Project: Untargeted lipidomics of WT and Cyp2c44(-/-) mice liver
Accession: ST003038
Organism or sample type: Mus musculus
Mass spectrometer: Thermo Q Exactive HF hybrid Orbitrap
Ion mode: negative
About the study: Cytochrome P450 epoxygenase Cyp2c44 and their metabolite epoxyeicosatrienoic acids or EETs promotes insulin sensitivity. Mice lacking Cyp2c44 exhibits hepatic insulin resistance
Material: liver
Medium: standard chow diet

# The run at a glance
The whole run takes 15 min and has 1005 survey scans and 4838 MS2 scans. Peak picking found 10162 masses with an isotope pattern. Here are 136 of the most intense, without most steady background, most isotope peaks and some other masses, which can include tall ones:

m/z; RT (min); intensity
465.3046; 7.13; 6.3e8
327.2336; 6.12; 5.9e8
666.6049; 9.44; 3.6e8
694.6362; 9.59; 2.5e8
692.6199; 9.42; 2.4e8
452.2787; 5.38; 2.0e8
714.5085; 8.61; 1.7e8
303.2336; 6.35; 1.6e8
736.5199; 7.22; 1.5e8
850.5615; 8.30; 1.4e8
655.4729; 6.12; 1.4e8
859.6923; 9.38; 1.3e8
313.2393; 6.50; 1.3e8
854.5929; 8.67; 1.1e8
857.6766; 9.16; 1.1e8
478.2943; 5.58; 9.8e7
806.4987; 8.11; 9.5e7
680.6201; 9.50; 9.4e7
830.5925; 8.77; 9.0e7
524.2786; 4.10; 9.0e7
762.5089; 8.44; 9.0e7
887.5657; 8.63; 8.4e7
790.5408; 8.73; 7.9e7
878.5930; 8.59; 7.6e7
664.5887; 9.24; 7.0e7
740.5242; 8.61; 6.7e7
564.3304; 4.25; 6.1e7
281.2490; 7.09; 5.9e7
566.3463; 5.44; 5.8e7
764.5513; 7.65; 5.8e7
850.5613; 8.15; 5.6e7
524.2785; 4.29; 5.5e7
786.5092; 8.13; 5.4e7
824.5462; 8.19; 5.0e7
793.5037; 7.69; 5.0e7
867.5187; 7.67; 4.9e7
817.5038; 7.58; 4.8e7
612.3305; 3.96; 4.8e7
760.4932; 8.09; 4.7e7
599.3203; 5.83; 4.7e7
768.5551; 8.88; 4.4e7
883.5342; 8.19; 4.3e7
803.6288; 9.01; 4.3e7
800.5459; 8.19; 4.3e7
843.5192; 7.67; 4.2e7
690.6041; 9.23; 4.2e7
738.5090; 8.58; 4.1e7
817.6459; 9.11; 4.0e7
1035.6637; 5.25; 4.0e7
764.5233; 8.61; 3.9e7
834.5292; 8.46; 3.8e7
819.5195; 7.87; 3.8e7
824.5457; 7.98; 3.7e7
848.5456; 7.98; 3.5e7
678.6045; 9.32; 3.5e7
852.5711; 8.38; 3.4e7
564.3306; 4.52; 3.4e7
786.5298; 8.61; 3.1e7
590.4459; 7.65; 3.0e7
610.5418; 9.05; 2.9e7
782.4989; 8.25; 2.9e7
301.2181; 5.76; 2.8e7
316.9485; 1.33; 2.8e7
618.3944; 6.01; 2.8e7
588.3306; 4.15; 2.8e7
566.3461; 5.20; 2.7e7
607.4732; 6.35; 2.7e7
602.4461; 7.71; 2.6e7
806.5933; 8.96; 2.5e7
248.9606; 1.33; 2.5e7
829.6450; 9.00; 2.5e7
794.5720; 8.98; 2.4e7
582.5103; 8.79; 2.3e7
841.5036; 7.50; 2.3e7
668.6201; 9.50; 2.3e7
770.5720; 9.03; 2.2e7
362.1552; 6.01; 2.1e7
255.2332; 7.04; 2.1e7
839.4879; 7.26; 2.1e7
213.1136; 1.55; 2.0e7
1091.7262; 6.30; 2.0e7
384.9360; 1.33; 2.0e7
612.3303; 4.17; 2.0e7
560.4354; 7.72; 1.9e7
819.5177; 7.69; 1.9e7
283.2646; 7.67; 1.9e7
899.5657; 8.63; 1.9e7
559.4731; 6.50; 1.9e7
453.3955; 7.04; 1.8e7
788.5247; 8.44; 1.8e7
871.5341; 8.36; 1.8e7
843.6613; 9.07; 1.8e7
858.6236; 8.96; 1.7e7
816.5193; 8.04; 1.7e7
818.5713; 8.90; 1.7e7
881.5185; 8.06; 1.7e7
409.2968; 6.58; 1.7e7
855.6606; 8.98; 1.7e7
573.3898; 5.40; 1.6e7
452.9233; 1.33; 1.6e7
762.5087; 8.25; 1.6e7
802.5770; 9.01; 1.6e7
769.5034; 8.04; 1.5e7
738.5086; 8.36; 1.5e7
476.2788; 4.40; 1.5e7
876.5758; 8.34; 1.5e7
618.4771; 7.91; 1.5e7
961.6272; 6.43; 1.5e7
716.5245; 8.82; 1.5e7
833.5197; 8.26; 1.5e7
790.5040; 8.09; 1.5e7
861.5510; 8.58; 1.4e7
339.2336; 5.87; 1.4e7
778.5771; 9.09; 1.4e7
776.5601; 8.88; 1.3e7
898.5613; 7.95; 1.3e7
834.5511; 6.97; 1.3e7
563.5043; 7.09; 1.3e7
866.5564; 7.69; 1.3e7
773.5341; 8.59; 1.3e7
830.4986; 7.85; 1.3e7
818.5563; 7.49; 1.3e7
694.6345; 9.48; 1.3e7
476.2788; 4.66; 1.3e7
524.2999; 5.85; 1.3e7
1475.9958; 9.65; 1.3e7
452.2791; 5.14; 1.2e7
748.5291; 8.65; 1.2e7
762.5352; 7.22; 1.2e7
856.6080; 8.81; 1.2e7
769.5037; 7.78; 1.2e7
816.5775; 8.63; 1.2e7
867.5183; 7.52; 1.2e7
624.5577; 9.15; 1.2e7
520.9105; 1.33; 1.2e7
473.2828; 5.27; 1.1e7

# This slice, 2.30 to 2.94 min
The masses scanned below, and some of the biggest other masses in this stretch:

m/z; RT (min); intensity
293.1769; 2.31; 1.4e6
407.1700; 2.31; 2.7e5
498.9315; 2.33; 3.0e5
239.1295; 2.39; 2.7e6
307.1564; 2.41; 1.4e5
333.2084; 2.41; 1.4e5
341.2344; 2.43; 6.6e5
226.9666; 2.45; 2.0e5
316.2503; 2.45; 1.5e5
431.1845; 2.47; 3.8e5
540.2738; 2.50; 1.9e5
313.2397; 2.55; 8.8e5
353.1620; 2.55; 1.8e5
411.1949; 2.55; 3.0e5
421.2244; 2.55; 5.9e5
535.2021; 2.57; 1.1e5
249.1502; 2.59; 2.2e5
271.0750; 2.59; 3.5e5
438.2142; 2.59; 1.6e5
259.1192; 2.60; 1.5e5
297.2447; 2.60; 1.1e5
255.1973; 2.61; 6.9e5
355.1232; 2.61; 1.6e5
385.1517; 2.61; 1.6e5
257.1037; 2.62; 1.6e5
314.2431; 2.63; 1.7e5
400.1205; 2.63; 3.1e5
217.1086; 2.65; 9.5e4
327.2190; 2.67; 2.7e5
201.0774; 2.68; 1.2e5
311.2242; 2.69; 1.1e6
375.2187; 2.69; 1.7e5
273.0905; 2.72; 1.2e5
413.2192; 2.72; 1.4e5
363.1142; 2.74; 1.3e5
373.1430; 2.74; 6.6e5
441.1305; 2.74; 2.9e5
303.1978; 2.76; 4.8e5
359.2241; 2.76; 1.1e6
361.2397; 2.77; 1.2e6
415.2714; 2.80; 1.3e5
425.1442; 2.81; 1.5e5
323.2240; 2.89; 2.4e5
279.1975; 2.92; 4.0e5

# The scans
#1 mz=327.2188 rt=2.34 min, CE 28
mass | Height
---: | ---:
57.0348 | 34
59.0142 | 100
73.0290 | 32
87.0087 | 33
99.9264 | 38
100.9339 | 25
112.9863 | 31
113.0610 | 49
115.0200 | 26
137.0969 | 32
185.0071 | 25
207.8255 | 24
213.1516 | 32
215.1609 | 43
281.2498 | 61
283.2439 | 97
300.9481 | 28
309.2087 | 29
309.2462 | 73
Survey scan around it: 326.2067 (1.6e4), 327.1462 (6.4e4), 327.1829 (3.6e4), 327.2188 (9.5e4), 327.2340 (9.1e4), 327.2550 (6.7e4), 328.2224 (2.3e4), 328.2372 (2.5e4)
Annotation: Small ions: 113.0610 C6H9O2-, 87.0087 C3H3O3-, 73.0290 C3H5O2-, 59.0142 C2H3O2-, 57.0348 C3H5O-. No formula scored well. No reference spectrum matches. The spectrum may be mixed.

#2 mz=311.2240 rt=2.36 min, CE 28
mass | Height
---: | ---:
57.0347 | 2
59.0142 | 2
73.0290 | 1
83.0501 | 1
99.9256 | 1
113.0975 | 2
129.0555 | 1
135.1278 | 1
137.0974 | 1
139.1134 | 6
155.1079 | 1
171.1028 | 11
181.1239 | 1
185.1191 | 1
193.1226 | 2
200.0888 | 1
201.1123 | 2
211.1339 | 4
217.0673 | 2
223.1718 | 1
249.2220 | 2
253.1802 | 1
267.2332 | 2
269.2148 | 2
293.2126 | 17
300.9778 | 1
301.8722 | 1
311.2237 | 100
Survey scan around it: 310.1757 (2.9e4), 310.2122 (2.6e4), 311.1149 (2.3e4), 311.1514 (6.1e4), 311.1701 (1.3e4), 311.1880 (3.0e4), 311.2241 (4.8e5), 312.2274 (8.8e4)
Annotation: Ion formula C18H31O4-; adduct and structure open. Estimated probability 1.00.
Peak assignments: 57.0347 C3H5O-; 59.0142 C2H3O2-; 73.0290 C3H5O2-; 83.0501 C5H7O-; 113.0975 C7H13O-; 129.0555 C6H9O3-; 137.0974 C9H13O-; 139.1134 C9H15O-; 155.1079 C9H15O2-; 171.1028 C9H15O3-; 181.1239 C11H17O2-; 185.1191 C10H17O3-; 211.1339 C12H19O3-; 249.2220 C17H29O-; 267.2332 C17H31O2-; 293.2126 C18H29O3-; 311.2237 precursor

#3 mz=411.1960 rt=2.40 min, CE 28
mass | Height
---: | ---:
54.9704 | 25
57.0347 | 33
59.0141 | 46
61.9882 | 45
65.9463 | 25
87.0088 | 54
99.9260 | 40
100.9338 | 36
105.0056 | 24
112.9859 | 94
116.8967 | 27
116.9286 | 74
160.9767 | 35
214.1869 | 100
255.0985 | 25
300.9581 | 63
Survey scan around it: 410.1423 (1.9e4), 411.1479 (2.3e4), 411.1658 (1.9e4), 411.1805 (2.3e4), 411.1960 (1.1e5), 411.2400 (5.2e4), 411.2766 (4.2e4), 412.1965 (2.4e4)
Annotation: Small ions: 87.0088 C3H3O3-, 59.0141 C2H3O2-, 57.0347 C3H5O-. No formula scored well. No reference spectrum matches. The spectrum may be mixed.

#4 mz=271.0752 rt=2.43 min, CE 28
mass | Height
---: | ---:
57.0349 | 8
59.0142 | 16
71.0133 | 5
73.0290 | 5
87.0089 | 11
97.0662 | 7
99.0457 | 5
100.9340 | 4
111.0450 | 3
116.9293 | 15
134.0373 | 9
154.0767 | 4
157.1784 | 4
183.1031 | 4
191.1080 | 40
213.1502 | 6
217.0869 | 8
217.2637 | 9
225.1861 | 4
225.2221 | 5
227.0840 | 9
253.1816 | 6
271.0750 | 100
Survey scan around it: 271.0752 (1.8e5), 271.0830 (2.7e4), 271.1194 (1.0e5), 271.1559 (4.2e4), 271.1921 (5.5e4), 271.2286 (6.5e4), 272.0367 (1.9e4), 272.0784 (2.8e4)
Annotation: Precursor loses HPO3 to 191.1080. Small ions: 111.0450 C6H7O2-, 99.0457 C5H7O2-, 97.0662 C6H9O-, 87.0089 C3H3O3-, 73.0290 C3H5O2-, 59.0142 C2H3O2-, 57.0349 C3H5O-. No formula scored well. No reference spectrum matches. The spectrum may be mixed.

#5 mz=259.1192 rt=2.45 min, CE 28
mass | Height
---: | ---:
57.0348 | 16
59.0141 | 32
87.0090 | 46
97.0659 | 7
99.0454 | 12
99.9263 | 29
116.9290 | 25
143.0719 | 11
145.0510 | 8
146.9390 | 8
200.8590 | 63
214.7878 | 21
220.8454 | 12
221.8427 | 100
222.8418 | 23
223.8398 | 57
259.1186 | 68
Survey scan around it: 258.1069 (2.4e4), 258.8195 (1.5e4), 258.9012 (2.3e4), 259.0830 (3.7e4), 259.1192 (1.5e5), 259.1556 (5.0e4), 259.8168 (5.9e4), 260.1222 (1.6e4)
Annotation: Ion formula C12H19O6-; adduct and structure open. A better scan would help confirm this. Much of the strong signal is not assigned to this ion. The spectrum may be mixed.

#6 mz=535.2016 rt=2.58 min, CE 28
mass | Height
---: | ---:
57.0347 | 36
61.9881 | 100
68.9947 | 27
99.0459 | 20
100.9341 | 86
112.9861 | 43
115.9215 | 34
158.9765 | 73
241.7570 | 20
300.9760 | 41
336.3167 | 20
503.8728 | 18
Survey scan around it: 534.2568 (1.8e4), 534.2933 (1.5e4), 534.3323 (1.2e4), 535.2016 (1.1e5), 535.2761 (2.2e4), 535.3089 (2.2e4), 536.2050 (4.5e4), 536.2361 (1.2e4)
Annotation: Small ions: 99.0459 C5H7O2-, 57.0347 C3H5O-. No formula scored well. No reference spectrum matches.

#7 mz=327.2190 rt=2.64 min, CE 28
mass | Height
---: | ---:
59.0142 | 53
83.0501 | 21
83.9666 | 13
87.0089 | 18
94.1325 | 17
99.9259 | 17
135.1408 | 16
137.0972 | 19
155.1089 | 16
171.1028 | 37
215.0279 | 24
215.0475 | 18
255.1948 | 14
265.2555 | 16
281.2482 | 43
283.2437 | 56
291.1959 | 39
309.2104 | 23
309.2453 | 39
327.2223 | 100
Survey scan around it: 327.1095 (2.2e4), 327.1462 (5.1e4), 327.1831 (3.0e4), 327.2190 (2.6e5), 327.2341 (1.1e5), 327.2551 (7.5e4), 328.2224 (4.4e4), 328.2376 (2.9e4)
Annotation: Small ions: 171.1028 C9H15O3-, 137.0972 C9H13O-, 87.0089 C3H3O3-, 83.0501 C5H7O-, 59.0142 C2H3O2-. No formula scored well. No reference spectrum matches. The spectrum may be mixed.

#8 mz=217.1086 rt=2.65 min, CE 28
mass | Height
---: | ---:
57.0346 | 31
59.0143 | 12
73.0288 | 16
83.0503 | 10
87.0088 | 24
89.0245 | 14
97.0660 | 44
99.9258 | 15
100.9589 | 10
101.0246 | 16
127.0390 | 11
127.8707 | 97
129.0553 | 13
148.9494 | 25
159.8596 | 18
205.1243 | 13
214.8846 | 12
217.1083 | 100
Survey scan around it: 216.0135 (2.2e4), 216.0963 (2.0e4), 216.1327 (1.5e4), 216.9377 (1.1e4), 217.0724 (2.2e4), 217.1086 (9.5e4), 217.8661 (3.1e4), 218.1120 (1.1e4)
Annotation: Ion formula C10H17O5-; adduct and structure open.

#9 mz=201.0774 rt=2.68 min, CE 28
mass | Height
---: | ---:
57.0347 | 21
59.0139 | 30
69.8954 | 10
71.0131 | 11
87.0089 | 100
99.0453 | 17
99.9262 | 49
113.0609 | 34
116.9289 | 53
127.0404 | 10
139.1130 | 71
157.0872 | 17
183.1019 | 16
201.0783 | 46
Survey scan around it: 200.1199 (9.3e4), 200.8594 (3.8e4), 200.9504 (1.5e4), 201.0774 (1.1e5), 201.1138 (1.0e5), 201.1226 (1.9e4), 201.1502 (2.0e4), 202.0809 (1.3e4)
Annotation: Ion formula probably C9H13O5-. The call may need more than this one scan. Estimated probability 0.70. The spectrum may be mixed.
Peak assignments: 57.0347 C3H5O-; 59.0139 C2H3O2-; 71.0131 C3H3O2-; 87.0089 C3H3O3-; 99.0453 C5H7O2-; 113.0609 C6H9O2-; 127.0404 C6H7O3-; 157.0872 C8H13O3-; 201.0783 precursor

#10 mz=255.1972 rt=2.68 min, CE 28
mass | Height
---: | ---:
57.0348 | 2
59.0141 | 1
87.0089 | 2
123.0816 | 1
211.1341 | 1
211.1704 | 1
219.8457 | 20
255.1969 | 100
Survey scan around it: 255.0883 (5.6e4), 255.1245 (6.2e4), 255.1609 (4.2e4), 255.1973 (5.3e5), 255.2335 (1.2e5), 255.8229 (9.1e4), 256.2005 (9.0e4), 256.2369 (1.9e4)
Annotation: Ion formula probably C15H27O3-. Possibly formed in the source.

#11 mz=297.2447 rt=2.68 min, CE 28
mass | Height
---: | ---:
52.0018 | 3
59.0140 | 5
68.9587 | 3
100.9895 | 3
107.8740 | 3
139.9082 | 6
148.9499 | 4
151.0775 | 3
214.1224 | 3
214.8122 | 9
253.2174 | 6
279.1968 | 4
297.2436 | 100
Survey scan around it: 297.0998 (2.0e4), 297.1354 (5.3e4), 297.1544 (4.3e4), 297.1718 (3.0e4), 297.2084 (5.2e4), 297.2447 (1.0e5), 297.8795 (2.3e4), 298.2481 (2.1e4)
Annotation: Ion formula probably C18H33O3-. A better scan would help confirm this. The spectrum may be mixed.

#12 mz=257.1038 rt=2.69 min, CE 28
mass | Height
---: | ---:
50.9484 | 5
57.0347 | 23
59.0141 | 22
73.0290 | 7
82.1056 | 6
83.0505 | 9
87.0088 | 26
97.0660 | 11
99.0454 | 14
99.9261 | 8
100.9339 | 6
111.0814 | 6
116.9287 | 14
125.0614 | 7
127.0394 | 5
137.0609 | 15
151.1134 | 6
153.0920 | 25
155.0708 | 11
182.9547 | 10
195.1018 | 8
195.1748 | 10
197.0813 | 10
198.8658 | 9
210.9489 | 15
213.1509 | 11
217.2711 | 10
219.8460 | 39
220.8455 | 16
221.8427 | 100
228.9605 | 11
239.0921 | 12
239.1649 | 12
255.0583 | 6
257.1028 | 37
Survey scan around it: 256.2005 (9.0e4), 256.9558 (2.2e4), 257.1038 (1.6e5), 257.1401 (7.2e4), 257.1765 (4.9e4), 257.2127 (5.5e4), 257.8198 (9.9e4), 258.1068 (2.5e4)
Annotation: Ion formula probably C12H17O6-. A better scan would help confirm this. The spectrum may be mixed.

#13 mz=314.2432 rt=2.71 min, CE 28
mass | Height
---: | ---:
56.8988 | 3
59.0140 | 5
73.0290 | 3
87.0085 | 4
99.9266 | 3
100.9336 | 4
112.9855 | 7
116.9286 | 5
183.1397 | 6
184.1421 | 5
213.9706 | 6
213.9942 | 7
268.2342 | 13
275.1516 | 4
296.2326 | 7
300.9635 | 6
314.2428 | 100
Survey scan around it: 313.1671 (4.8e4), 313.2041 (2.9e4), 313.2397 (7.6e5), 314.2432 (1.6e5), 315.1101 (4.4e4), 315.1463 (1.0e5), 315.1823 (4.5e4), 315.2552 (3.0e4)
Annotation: Precursor loses H2O to 296.2326. Small ions: 87.0085 C3H3O3-, 73.0290 C3H5O2-, 59.0140 C2H3O2-. No formula scored well. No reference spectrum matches.

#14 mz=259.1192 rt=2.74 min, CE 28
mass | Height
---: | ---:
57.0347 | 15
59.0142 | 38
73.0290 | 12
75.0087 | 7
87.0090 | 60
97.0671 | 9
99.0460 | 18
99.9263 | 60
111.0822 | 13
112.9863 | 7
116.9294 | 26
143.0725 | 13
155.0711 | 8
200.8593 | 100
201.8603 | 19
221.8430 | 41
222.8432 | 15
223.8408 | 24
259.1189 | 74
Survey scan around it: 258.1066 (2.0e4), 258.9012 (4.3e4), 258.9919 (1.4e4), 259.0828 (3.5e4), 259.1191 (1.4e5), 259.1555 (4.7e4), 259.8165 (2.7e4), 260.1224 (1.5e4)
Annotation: Ion formula C12H19O6-; adduct and structure open. A better scan would help confirm this. The spectrum may be mixed.

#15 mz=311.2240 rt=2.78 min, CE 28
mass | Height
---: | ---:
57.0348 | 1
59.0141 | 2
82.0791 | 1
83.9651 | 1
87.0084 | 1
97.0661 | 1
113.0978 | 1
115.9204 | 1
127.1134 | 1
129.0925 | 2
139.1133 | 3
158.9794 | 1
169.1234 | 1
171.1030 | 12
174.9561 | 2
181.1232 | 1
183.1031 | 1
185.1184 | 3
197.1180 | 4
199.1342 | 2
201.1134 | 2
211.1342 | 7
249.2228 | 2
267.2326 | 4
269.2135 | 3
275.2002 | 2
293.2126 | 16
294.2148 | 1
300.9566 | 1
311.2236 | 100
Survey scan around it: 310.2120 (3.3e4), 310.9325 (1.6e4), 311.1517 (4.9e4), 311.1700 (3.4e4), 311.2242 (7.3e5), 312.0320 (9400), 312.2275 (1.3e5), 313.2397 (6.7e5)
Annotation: Ion formula C18H31O4-; adduct and structure open. Estimated probability 1.00.
Peak assignments: 57.0348 C3H5O-; 59.0141 C2H3O2-; 87.0084 C3H3O3-; 97.0661 C6H9O-; 113.0978 C7H13O-; 127.1134 C8H15O-; 129.0925 C7H13O2-; 139.1133 C9H15O-; 169.1234 C10H17O2-; 171.1030 C9H15O3-; 181.1232 C11H17O2-; 183.1031 C10H15O3-; 185.1184 C10H17O3-; 197.1180 C11H17O3-; 199.1342 C11H19O3-; 201.1134 C10H17O4-; 211.1342 C12H19O3-; 249.2228 C17H29O-; 267.2326 C17H31O2-; 269.2135 C16H29O3-; 293.2126 C18H29O3-; 311.2236 precursor

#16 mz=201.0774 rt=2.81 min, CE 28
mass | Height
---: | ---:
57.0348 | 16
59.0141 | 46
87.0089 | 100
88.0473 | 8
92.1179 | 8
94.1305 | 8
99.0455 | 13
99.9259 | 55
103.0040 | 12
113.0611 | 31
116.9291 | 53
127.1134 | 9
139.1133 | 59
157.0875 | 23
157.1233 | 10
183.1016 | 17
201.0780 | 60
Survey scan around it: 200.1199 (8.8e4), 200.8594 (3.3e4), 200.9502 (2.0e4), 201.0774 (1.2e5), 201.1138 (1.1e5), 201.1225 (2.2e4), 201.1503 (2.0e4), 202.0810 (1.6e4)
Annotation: Ion formula probably C9H13O5-. The call may need more than this one scan. Estimated probability 0.71. The spectrum may be mixed.
Peak assignments: 57.0348 C3H5O-; 59.0141 C2H3O2-; 87.0089 C3H3O3-; 99.0455 C5H7O2-; 103.0040 C3H3O4-; 113.0611 C6H9O2-; 157.0875 C8H13O3-; 201.0780 precursor

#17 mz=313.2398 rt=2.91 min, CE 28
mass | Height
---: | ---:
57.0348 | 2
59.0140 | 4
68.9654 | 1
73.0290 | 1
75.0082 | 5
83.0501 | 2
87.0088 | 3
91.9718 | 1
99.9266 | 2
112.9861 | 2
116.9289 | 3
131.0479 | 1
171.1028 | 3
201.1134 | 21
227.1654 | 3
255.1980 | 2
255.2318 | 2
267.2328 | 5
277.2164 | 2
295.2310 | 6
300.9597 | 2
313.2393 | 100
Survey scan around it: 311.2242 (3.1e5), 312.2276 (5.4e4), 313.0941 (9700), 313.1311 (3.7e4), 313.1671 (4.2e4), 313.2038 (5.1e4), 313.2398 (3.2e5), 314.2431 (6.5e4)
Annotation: Ion formula probably C18H33O4-. Estimated probability 0.80.
Peak assignments: 57.0348 C3H5O-; 59.0140 C2H3O2-; 73.0290 C3H5O2-; 75.0082 C2H3O3-; 83.0501 C5H7O-; 87.0088 C3H3O3-; 171.1028 C9H15O3-; 201.1134 C10H17O4-; 227.1654 C13H23O3-; 267.2328 C17H31O2-; 313.2393 precursor

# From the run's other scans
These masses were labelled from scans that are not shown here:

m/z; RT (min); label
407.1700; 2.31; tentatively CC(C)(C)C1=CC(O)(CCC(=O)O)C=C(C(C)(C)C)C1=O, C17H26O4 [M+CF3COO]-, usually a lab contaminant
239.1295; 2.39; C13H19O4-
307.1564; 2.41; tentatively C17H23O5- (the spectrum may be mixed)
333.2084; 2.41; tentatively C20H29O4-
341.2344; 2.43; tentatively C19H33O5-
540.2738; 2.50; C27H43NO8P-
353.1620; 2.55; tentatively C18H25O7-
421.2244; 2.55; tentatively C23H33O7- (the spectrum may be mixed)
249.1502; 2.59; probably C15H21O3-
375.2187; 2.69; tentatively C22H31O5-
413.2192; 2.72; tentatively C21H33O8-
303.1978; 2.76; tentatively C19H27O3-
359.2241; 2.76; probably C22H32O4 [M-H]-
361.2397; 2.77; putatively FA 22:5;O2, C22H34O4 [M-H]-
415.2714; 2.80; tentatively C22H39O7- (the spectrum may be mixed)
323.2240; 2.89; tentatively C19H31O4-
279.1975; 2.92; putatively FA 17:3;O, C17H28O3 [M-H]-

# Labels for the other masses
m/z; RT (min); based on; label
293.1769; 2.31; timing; probably [M-H]- of the molecule that gives 407.1700 (tentatively CC(C)(C)C1=CC(O)(CCC(=O)O)C=C(C(C)(C)C)C1=O), usually a lab contaminant
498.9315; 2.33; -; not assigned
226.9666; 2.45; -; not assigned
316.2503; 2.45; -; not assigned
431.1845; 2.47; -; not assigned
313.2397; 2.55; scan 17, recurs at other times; tentatively C18H33O4- (perhaps background, or a peak's tail)
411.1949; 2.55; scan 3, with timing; probably [M+Cl]- of the molecule that gives 421.2244 (tentatively C22H32O5)
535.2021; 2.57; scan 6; not assigned
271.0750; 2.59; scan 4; not assigned
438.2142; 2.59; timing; probably [M+NO3]- of the molecule that gives 421.2244 (tentatively C22H32O5)
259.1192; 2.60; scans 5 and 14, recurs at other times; probably C12H19O6- (the spectrum may be mixed) (perhaps background, or a peak's tail)
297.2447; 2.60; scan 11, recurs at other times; tentatively C18H33O3- (the spectrum may be mixed) (perhaps background, or a peak's tail)
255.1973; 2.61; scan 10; tentatively C15H27O3-
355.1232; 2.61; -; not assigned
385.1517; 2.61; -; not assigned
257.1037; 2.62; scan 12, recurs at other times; tentatively C12H17O6- (the spectrum may be mixed) (perhaps background, or a peak's tail)
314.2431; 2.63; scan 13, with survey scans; probably an isotope peak of 313.2397
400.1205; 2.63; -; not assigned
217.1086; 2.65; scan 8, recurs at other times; probably C10H17O5- (perhaps background, or a peak's tail)
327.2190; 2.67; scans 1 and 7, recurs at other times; not assigned (perhaps background, or a peak's tail)
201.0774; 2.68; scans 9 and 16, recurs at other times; tentatively C9H13O5- (the spectrum may be mixed) (perhaps background, or a peak's tail)
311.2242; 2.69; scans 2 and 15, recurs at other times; C18H31O4- (perhaps background, or a peak's tail)
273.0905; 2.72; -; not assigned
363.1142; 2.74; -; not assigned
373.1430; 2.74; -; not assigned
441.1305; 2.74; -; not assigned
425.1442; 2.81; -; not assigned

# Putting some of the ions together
- At 2.31 min, 2 masses probably come from one molecule, tentatively CC(C)(C)C1=CC(O)(CCC(=O)O)C=C(C(C)(C)C)C1=O (C17H26O4), usually a lab contaminant: 407.1700 [M+CF3COO]- and 293.1769 [M-H]-.
- At 2.55 min, 3 masses probably come from one molecule, C22H32O5: 421.2244 [M+HCOO]-, 411.1949 [M+Cl]- and 438.2142 [M+NO3]-.